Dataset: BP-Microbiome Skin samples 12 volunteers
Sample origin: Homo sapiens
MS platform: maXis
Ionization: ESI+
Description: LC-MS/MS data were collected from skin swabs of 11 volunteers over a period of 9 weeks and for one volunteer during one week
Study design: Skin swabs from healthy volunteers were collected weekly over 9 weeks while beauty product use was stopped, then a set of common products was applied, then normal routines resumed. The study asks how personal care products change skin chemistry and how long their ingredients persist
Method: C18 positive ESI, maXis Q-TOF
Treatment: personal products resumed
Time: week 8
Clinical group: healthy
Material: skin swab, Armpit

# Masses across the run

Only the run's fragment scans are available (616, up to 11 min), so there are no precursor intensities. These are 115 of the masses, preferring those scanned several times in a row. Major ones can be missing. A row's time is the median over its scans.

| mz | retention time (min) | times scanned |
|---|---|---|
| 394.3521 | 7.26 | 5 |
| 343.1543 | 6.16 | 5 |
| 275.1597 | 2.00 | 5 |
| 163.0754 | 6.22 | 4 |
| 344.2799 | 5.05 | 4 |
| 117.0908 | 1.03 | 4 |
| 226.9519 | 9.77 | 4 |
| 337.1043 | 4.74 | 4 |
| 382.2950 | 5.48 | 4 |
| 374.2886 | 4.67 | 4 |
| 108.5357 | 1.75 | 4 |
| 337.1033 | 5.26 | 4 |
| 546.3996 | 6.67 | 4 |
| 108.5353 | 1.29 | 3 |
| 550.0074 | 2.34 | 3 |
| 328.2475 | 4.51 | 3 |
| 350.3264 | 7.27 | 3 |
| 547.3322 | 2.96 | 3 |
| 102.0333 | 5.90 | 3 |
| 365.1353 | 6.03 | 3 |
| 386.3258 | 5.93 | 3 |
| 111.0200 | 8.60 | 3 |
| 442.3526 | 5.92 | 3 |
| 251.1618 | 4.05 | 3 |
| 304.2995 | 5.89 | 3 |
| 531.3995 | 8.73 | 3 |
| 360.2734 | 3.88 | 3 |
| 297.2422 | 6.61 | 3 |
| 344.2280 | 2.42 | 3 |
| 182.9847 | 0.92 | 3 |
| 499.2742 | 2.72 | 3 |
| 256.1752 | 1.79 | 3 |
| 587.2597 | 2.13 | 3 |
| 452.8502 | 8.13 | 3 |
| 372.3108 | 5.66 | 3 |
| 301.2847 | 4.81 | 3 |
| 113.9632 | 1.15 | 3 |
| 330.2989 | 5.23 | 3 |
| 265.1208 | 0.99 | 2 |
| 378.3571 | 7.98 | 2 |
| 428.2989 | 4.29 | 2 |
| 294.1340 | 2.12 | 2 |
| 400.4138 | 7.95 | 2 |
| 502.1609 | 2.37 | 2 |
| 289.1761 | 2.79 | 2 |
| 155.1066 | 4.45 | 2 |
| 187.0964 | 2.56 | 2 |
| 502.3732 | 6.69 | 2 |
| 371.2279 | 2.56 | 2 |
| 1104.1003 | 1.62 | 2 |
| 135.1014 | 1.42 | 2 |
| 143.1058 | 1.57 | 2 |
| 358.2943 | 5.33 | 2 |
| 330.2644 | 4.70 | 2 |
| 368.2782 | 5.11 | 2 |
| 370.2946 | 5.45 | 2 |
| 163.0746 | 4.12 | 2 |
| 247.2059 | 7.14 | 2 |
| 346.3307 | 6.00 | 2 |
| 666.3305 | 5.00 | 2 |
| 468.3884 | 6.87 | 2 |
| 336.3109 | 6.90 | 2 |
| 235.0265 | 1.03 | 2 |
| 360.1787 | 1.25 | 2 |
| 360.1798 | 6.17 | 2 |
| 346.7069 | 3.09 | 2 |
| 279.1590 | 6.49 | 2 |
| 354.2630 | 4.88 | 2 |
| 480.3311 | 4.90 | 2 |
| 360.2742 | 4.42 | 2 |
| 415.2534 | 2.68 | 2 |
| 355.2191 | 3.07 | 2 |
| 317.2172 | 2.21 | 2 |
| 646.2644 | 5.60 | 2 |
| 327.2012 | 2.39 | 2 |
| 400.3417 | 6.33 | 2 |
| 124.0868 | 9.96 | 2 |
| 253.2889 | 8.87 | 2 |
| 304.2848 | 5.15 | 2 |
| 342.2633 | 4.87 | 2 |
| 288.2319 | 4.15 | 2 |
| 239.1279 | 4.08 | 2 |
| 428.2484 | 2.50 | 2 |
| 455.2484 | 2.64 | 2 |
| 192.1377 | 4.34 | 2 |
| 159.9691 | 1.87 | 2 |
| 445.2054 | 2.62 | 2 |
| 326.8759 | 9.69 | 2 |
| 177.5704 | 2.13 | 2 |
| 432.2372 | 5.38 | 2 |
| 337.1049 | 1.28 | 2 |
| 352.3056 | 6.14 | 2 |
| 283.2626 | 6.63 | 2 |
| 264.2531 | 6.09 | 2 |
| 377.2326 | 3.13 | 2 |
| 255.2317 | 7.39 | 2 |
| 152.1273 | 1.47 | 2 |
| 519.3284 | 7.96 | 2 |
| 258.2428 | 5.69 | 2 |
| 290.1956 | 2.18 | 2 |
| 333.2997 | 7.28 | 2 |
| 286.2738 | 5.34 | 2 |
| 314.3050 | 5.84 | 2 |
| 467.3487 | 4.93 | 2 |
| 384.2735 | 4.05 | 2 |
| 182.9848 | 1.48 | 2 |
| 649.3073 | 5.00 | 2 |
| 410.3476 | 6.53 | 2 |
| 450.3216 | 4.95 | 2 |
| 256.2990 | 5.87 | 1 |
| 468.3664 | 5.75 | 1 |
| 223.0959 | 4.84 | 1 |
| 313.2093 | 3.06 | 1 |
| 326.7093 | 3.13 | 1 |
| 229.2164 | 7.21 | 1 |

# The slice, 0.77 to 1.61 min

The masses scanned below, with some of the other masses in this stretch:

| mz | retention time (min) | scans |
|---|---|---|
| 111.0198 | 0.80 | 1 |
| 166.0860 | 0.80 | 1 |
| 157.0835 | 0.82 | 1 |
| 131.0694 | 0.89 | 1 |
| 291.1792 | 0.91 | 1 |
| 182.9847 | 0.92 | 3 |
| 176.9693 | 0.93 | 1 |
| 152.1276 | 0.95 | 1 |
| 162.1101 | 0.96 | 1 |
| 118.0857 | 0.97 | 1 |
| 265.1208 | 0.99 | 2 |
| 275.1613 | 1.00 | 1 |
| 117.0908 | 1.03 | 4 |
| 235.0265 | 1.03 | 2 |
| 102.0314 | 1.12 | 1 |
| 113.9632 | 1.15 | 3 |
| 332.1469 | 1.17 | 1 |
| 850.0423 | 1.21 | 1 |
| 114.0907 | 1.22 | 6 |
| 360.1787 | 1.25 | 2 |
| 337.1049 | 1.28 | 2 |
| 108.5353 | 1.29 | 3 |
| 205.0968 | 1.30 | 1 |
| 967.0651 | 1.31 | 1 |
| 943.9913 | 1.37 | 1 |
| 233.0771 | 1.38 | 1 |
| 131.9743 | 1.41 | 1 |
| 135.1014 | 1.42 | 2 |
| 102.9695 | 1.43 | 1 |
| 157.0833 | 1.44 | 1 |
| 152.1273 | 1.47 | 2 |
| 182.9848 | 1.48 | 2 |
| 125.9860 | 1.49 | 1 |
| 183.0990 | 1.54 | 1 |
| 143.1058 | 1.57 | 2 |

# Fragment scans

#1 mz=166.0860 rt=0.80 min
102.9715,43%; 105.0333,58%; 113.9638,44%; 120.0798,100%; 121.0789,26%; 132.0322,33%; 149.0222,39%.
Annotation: C9H12NO2+; most likely C9H11NO2 as [M+H]+. No structure assigned.

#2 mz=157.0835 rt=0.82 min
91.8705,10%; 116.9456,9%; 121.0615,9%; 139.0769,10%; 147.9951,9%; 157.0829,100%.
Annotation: Ion formula C6H14NaO3+; adduct and structure open. This ion alone may not settle the call.

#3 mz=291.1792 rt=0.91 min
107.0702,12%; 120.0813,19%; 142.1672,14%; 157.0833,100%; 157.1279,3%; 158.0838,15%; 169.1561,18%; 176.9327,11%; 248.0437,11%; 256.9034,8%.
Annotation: By mass alone: 120.0813 C8H10N+, 107.0702 C4H11O3+.

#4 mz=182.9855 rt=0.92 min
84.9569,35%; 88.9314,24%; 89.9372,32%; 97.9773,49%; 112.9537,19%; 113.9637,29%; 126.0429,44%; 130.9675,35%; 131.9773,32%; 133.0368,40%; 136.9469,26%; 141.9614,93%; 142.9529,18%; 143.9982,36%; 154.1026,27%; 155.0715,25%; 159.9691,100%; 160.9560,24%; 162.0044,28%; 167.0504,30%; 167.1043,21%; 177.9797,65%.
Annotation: Likely inorganic or metal-containing ion. A better scan would help confirm this. Confidence 0.77.

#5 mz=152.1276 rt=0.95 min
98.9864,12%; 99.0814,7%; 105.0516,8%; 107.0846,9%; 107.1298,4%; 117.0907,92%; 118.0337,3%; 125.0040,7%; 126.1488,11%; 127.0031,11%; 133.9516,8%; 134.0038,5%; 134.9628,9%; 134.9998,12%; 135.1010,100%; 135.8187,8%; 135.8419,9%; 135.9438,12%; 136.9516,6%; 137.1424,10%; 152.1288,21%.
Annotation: C6H18NO3+; most likely C6H14O3 as [M+NH4]+. No structure assigned. A better scan would help confirm this. Confidence 0.79.
Assigned peaks:
  152.1288: C6H18NO3+ precursor
  135.1010: C6H15O3+ (NH3 lost)
  117.0907: C6H13O2+ (H2O + NH3 lost)
  99.0814: C6H11O+ (2 H2O + NH3 lost)
Ranked candidates for C6H14O3 [M+NH4]+:
  2-(2-Ethoxyethoxy)ethanol, CCOCCOCCO: 0.19
  1,1'-oxydi-2-propanol, CC(O)COCC(C)O: 0.04
  3-(3-hydroxypropoxy)propan-1-ol, OCCCOCCCO: 0.03
  not listed: 0.74

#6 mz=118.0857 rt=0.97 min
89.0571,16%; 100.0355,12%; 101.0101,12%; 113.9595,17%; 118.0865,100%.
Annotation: Tentative composition C5H12NO2+. A better scan would help confirm this.

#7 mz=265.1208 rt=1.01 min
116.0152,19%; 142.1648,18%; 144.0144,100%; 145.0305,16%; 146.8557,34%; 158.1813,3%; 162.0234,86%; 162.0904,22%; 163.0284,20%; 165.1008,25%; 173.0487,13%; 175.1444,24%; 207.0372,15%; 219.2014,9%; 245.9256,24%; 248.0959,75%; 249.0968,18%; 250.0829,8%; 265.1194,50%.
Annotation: Tentative composition C10H21N2O4S+.

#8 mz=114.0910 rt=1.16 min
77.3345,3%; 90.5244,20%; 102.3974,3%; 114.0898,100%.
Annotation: Tentative composition C6H12NO+. A better scan would help confirm this.

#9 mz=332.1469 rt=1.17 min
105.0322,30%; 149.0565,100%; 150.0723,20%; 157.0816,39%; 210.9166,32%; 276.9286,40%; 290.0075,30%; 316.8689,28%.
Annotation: Tentative composition C18H22NO5+. A better scan would help confirm this. Some main peaks are unassigned, so the spectrum may be mixed.

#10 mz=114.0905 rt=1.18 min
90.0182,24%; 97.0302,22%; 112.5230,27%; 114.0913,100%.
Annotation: Tentative composition C6H12NO+. A better scan would help confirm this.

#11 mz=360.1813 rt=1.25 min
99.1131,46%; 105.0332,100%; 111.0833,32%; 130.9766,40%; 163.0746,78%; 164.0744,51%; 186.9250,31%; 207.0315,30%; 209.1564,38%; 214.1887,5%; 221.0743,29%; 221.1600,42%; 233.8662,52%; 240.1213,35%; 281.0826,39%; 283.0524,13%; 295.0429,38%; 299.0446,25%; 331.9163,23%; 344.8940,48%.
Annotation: Tentative composition C20H26NO5+. A better scan would help confirm this. Some main peaks are unassigned, so the spectrum may be mixed.

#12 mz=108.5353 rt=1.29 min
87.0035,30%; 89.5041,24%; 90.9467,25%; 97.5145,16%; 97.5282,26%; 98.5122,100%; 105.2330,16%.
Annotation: Likely inorganic or metal-containing ion. A better scan would help confirm this. Confidence 0.74.

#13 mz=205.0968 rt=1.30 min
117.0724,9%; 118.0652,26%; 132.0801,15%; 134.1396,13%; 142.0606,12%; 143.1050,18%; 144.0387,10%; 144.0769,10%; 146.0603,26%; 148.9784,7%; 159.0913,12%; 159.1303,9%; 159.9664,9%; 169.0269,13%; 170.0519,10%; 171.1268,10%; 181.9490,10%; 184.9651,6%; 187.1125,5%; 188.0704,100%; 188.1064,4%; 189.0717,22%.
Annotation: Likely Tryptophan, NC(Cc1c[nH]c2ccccc12)C(=O)O (C11H12N2O2, [M+H]+). Confidence 0.87.
Assigned peaks:
  188.0704: C11H10NO2+ (NH3 lost)
  159.0913: C10H11N2+ tryptophan immonium
  146.0603: C9H8NO+ (C2H5NO lost)
  132.0801: C9H10N+ from *Cc1c[nH]c2ccccc12
  118.0652: C8H8N+ from *c1c[nH]c2ccccc12
Ranked candidates for C11H12N2O2 [M+H]+:
  Tryptophan, NC(Cc1c[nH]c2ccccc12)C(=O)O: 0.87
  not listed: 0.13

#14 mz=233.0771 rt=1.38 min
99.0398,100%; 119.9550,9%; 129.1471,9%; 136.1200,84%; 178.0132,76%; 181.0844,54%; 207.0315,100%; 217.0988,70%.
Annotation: Tentative composition C11H14NaO4+. This ion alone may not settle the call. Some main peaks are unassigned, so the spectrum may be mixed.

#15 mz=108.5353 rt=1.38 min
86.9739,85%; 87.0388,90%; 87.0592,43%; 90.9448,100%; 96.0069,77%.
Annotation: Likely inorganic or metal-containing ion. A better scan would help confirm this. Confidence 0.77.

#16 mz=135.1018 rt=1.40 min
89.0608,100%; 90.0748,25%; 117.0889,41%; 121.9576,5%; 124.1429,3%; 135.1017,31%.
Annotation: C6H15O3+; most likely C6H14O3 as [M+H]+. No structure assigned. Confidence 0.97.
Assigned peaks:
  135.1017: C6H15O3+ precursor
  89.0608: C4H9O2+ (C2H6O lost)
Ranked candidates for C6H14O3 [M+H]+:
  2-(2-Ethoxyethoxy)ethanol, CCOCCOCCO: 0.25
  not listed: 0.75

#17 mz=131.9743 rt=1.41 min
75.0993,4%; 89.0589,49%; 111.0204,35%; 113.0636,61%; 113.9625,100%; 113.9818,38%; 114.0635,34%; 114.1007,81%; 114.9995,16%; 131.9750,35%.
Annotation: Likely inorganic or metal-containing ion. A better scan would help confirm this. Confidence 0.60.

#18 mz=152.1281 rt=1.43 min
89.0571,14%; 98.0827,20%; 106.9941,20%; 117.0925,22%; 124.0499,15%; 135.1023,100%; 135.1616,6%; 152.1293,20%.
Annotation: Elutes with scan 16, and the two masses fit one molecule, C6H14O3, as [M+H]+ there and [M+NH4]+ here. So this ion is probably C6H18NO3+.
Assigned peaks:
  152.1293: C6H18NO3+ precursor
  135.1023: C6H15O3+ (NH3 lost)
Ranked candidates for C6H14O3 [M+NH4]+:
  1,1'-oxydi-2-propanol, CC(O)COCC(C)O: 0.12
  2-(2-Ethoxyethoxy)ethanol, CCOCCOCCO: 0.09
  not listed: 0.79

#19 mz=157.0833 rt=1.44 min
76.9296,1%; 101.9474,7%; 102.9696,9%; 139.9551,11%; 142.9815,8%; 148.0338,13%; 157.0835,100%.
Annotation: Appears at about the same time as scan 16, and together they fit one molecule, C6H14O3, as [M+H]+ there and [M+Na]+ here. The ion is then C6H14NaO3+.

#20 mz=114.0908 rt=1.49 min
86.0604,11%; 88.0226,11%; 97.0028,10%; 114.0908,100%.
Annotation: C6H12NO+; most likely C6H11NO as [M+H]+. No structure assigned.

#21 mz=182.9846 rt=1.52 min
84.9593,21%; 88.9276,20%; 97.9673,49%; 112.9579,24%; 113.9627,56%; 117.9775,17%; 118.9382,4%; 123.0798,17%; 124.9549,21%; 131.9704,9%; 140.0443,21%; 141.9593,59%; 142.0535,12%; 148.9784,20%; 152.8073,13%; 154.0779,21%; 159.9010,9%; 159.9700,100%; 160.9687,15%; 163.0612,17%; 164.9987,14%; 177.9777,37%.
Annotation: Likely inorganic or metal-containing ion. Confidence 0.80.

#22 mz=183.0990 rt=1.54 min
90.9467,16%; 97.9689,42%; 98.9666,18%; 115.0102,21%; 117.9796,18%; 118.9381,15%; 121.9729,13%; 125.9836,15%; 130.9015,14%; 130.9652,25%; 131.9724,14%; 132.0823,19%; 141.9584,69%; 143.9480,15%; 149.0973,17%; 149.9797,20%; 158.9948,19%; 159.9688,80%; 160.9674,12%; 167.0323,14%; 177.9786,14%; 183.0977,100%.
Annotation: Likely inorganic or metal-containing ion. A better scan would help confirm this. Confidence 0.76.

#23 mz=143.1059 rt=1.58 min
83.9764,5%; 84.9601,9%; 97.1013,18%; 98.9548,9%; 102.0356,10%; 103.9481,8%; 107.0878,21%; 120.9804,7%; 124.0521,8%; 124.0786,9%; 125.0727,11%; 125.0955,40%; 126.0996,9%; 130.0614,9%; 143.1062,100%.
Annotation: Tentative composition C8H15O2+.

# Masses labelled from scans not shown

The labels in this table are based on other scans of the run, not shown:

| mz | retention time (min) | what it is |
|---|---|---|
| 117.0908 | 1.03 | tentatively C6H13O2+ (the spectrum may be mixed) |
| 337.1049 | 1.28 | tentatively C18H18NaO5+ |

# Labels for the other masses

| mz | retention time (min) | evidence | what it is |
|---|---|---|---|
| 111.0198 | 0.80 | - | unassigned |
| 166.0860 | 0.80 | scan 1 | probably C9H11NO2 [M+H]+ |
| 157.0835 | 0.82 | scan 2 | probably C6H14NaO3+ |
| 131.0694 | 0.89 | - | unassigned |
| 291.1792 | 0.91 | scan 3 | unassigned |
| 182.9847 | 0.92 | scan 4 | probably an inorganic or metal-containing ion |
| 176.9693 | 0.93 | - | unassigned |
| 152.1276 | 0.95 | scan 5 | probably C6H14O3 [M+NH4]+ |
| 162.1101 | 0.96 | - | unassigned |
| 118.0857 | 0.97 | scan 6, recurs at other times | tentatively C5H12NO2+ (perhaps background, or a peak's tail) |
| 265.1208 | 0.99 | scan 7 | tentatively C10H21N2O4S+ |
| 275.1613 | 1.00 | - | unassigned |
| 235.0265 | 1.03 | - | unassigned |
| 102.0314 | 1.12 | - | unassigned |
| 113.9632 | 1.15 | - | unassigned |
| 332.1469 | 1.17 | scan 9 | tentatively C18H22NO5+ (the spectrum may be mixed) |
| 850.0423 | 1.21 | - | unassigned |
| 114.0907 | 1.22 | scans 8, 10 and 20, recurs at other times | probably C6H11NO [M+H]+ (perhaps background, or a peak's tail) |
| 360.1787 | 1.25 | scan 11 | tentatively C20H26NO5+ (the spectrum may be mixed) |
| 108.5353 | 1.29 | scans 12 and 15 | probably an inorganic or metal-containing ion |
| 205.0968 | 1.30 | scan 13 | likely Tryptophan, C11H12N2O2 [M+H]+ |
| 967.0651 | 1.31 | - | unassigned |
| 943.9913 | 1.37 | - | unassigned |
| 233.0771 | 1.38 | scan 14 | tentatively C11H14NaO4+ (the spectrum may be mixed) |
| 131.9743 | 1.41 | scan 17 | probably an inorganic or metal-containing ion |
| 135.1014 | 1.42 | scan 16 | probably C6H14O3 [M+H]+ |
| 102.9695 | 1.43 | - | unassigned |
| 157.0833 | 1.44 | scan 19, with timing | probably [M+Na]+ of the molecule that gives 135.1014 (C6H14O3) |
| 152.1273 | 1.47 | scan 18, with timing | probably [M+NH4]+ of the molecule that gives 135.1014 (C6H14O3) |
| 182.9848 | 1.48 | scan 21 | probably an inorganic or metal-containing ion |
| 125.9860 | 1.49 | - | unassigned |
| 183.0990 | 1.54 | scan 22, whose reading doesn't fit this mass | unassigned |
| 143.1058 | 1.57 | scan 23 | tentatively C8H15O2+ |

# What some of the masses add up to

- At 1.42 min, 3 masses probably come from one molecule, C6H14O3: 135.1014 [M+H]+, 157.0833 [M+Na]+ and 152.1273 [M+NH4]+.